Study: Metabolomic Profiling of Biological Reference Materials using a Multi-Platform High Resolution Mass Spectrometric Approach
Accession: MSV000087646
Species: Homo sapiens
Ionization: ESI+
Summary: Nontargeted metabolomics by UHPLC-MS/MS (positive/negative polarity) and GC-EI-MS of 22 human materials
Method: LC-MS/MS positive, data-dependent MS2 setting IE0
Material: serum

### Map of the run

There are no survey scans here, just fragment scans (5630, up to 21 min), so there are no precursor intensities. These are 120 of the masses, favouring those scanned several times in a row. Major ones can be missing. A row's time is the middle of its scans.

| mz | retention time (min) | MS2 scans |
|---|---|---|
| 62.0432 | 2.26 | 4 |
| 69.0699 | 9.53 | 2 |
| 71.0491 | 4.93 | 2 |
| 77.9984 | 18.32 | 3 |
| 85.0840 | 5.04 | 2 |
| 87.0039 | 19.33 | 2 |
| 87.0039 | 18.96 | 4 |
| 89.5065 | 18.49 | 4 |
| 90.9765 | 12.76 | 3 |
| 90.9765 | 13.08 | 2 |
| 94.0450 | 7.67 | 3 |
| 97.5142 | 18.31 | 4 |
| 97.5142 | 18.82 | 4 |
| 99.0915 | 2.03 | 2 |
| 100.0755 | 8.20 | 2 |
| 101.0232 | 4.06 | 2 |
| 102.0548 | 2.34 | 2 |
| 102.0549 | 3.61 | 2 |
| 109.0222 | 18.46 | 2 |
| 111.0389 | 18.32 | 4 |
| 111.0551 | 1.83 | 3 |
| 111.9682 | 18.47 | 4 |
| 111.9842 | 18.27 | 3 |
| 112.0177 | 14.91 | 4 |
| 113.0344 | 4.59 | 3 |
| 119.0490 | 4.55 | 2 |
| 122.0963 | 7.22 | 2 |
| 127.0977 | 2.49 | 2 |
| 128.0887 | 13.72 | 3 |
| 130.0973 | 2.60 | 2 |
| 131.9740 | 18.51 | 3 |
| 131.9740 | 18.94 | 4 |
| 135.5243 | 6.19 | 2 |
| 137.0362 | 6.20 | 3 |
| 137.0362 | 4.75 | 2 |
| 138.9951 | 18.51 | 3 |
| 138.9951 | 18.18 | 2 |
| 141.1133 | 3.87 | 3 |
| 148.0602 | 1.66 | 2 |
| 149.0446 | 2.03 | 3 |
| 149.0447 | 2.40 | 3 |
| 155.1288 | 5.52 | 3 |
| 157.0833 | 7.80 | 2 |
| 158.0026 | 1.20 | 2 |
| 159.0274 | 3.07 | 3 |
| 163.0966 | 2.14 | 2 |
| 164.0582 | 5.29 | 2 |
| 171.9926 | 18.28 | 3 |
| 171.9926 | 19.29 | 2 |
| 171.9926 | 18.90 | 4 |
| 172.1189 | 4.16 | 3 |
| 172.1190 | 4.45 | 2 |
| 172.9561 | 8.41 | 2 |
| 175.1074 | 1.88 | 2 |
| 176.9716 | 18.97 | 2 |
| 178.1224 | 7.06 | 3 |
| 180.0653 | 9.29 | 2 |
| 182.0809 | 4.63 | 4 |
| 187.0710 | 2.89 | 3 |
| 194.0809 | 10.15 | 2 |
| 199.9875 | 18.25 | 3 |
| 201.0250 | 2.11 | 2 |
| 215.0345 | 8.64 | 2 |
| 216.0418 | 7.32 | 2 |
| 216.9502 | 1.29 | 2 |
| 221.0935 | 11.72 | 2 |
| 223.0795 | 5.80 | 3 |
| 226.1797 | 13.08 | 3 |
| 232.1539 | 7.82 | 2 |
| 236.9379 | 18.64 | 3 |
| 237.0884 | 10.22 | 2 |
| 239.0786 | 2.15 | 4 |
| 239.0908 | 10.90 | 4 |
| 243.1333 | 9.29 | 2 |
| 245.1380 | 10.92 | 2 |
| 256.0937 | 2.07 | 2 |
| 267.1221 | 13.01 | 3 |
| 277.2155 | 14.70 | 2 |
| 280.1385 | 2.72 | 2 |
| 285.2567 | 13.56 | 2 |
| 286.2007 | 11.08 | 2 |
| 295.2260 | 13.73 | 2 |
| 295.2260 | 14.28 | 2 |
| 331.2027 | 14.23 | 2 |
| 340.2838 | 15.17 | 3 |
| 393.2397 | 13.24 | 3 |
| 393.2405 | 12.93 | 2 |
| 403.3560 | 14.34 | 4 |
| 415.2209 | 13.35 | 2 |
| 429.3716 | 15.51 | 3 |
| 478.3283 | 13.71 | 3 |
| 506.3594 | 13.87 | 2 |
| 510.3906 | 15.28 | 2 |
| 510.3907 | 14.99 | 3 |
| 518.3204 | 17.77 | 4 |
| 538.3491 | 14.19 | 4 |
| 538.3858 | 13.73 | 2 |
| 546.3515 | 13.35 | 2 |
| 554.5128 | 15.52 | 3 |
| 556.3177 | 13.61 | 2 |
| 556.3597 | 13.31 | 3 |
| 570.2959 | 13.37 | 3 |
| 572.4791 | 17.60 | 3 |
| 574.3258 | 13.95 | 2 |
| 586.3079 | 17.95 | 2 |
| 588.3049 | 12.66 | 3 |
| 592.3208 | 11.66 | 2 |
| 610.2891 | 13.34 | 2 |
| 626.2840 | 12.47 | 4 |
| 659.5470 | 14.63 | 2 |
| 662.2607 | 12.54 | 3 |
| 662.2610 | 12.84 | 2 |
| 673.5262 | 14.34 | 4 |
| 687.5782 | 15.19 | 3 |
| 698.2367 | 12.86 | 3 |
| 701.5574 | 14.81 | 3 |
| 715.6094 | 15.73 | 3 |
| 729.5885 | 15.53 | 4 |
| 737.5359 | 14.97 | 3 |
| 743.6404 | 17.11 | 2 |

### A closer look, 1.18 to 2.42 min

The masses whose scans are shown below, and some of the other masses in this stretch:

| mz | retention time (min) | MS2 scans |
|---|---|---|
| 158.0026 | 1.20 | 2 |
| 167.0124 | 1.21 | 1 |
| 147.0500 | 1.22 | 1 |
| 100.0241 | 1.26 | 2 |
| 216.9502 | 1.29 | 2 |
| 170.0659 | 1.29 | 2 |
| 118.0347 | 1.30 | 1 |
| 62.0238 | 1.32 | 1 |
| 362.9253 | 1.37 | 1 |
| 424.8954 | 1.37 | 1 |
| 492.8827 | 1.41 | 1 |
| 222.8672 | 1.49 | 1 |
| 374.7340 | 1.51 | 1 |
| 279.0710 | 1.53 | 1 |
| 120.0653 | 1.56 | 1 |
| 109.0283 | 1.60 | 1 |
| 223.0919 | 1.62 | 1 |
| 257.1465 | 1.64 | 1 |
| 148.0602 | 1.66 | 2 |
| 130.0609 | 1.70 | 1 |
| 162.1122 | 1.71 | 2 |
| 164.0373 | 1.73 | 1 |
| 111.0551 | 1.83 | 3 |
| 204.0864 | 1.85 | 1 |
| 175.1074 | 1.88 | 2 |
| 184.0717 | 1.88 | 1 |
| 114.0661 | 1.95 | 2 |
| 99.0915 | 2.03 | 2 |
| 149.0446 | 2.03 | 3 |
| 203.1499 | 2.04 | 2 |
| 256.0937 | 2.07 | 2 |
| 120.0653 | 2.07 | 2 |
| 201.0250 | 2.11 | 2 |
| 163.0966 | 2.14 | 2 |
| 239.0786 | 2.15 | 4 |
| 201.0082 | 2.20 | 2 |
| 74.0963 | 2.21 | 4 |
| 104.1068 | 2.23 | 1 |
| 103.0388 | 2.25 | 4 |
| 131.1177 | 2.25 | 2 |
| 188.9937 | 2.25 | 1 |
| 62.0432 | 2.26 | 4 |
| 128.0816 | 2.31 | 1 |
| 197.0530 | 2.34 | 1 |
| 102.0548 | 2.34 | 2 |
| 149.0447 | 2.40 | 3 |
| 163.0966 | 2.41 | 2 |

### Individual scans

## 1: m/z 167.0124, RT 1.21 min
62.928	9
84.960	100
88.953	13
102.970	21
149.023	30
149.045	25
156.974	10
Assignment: Reads as inorganic or metal-containing ion.

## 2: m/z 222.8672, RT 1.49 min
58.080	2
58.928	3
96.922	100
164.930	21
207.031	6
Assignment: Reads as inorganic or metal-containing ion.

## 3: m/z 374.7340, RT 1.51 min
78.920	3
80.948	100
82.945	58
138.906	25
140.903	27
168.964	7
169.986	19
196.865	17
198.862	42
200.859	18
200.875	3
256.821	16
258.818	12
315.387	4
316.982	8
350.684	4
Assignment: Reads as inorganic or metal-containing ion.

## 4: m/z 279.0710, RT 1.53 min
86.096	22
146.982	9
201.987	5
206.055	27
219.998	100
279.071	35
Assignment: Ion C7H17N2NaO6P+, likely [M+Na]+ of C7H17N2O6P; structure open.
Candidates for C7H17N2O6P [M+Na]+, with the chance of each:
  C[N+](C)(C)CCOP(=O)([O-])OCC(=O)NO (in silico): 0.10
  none of these: 0.90
Fragment ions:
  86.096 = C5H12N+
  146.982 = C2H5NaO4P+
  206.055 = C5H14NNaO4P+
  219.998 = C4H8NNaO6P+
  279.071 = precursor

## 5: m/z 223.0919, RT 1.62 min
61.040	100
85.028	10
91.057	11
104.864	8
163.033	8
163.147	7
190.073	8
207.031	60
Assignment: Ion C7H15N2O6+, likely [M+H]+ of C7H14N2O6; structure open.
Candidates for C7H14N2O6 [M+H]+, with the chance of each:
  NC(=O)NC1OC(CO)C(O)C(O)C1O: 0.35
  N=C(N)OC1OC(CO)C(O)C(O)C1O (in silico): 0.08
  none of these: 0.57
Fragment ions:
  85.028 = C4H5O2+

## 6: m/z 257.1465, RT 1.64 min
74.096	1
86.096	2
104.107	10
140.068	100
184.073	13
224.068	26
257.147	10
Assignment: Composition C10H22N2NaO4+; not identified further.
Fragment ions:
  104.107 = C5H14NO+
  140.068 = C5H11NNaO2+
  257.147 = precursor

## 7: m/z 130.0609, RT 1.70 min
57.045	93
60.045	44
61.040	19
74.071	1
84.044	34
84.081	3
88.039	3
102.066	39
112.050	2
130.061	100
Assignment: Ion C4H8N3O2+, likely [M+H]+ of C4H7N3O2; structure open.
Candidates for C4H7N3O2 [M+H]+, with the chance of each:
  2-amino-4-hydroxy-3-methyl-4H-imidazol-5-one, CN1C(=N)NC(=O)C1O: 0.33
  5-hydroxy-2-methyliminoimidazolidin-4-one, CN=C1NC(=O)C(O)N1: 0.04
  none of these: 0.63
Fragment ions:
  57.045 = C2H5N2+
  60.045 = C2H6NO+
  102.066 = C3H8N3O+
  130.061 = precursor

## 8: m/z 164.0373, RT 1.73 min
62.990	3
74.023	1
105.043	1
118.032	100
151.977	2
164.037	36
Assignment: Composition C5H10NO3S+; not identified further.
Candidates for C5H9NO3S [M+H]+, with the chance of each:
  1-oxo-1,4-thiazinane-3-carboxylic acid, O=C(O)C1C[S+]([O-])CCN1: 0.07
  2-amino-4-formylsulfanylbutanoic acid, NC(CCSC=O)C(=O)O: 0.05
  none of these: 0.88
Fragment ions:
  118.032 = C4H8NOS+
  164.037 = precursor

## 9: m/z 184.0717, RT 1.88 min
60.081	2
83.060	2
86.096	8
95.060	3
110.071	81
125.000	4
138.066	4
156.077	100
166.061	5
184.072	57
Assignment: Composition C7H10N3O3+; not identified further.
Fragment ions:
  110.071 = C5H8N3+
  138.066 = C6H8N3O+
  156.077 = C6H10N3O2+
  166.061 = C7H8N3O2+
  184.072 = precursor

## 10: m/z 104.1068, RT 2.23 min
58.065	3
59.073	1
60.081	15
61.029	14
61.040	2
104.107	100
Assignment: [M]+ of C5H14NO: Choline, C[N+](C)(C)CCO.
Candidates, with the chance of each:
  Choline, C[N+](C)(C)CCO as [M]+: 0.90
  1-(trimethylazaniumyl)ethanolate, CC([O-])[N+](C)(C)C as [M+H]+: 0.03
  none of these: 0.07
Fragment ions:
  58.065 = C3H8N+ dimethyliminium
  60.081 = C3H10N+ protonated trimethylamine
  104.107 = precursor

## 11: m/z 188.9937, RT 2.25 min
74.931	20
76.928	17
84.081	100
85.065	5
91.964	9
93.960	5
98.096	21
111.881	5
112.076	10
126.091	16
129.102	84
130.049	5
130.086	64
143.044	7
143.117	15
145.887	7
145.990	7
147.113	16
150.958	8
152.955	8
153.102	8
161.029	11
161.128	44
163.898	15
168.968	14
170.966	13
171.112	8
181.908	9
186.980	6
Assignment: Tentative composition C2H7Cl2N4O2+. Another ion of the same compound would help confirm this. Some main peaks are unassigned, so the spectrum may be mixed.

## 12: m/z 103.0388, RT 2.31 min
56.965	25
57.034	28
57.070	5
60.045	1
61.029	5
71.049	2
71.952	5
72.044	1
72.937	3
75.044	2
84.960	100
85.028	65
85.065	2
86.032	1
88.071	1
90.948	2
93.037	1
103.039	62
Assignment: Ion C4H7O3+, likely [M+H]+ of C4H6O3; structure open.

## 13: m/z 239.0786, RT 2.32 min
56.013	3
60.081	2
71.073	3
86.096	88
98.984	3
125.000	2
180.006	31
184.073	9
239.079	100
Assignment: Mass differences fit C3H9N to 180.006. Low-mass fragments fit 86.096 C5H12N+. Candidate ion formulas, none certain: C7H16N2O5P+, score 0.12. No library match.

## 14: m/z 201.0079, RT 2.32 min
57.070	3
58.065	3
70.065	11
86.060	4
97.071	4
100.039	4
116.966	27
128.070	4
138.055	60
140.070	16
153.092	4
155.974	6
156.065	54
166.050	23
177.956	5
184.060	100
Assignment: Formula: undetermined. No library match.

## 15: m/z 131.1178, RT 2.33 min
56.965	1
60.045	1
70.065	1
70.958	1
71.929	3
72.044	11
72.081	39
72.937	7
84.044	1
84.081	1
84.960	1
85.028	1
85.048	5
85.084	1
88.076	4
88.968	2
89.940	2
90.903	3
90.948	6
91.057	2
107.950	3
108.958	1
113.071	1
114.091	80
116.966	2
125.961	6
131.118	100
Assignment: Tentatively N-acetylputrescine, CC(=O)NCCCCN (C6H14N2O, [M+H]+). Likely class: Carboximidic acids and derivatives.
Candidates for C6H14N2O [M+H]+, with the chance of each:
  N-acetylputrescine, CC(=O)NCCCCN: 0.59
  none of these: 0.41
Fragment ions:
  72.044 = C3H6NO+
  72.081 = C4H10N+
  88.076 = C4H10NO+
  114.091 = C6H12NO+
  131.118 = precursor

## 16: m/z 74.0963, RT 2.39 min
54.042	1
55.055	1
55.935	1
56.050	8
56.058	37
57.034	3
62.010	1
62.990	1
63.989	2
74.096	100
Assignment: Composition C4H12N+; not identified further.

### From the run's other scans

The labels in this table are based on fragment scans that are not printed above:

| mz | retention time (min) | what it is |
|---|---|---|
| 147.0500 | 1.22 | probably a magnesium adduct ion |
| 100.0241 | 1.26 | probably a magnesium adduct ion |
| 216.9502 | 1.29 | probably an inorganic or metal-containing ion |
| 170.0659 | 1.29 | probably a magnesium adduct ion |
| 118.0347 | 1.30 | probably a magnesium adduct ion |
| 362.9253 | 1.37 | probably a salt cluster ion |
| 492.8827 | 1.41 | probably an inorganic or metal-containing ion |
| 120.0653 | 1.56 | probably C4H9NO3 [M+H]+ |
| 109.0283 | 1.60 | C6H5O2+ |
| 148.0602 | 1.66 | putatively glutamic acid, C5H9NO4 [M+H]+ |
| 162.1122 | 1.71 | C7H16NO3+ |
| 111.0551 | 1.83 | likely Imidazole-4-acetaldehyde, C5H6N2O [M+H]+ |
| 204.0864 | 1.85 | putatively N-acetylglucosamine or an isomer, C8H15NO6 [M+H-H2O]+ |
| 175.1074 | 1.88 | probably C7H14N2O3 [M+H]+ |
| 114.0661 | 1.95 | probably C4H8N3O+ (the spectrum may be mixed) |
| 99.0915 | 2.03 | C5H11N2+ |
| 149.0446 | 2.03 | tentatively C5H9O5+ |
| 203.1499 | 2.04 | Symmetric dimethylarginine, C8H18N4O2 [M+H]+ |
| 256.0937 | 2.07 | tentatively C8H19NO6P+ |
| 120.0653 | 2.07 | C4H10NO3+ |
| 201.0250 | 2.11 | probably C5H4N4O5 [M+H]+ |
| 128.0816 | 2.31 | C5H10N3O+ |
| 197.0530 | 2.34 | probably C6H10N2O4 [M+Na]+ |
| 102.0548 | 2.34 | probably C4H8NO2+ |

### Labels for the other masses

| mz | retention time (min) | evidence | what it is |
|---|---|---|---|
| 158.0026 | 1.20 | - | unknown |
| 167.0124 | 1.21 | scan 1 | probably an inorganic or metal-containing ion |
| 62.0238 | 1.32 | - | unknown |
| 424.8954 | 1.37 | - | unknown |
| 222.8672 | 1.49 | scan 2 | probably an inorganic or metal-containing ion |
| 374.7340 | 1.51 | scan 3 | probably an inorganic or metal-containing ion |
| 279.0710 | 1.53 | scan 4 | probably C7H17N2O6P [M+Na]+ |
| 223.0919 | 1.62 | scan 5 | probably C7H14N2O6 [M+H]+ |
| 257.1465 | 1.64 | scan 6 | C10H22N2NaO4+ |
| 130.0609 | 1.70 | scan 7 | probably C4H7N3O2 [M+H]+ |
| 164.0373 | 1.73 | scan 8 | C5H10NO3S+ |
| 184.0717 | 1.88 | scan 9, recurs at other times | C7H10N3O3+ (perhaps background, or a peak's tail) |
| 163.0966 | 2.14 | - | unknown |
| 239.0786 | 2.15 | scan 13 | unknown |
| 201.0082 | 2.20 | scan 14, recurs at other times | unknown (perhaps background, or a peak's tail) |
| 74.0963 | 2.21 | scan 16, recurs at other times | probably C4H12N+ (perhaps background, or a peak's tail) |
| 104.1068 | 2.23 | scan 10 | Choline, C5H14NO [M]+ |
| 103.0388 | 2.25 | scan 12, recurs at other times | probably C4H6O3 [M+H]+ (perhaps background, or a peak's tail) |
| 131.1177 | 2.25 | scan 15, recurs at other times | tentatively N-acetylputrescine, C6H14N2O [M+H]+ (perhaps background, or a peak's tail) |
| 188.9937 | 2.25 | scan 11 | tentatively C2H7Cl2N4O2+ (the spectrum may be mixed) |
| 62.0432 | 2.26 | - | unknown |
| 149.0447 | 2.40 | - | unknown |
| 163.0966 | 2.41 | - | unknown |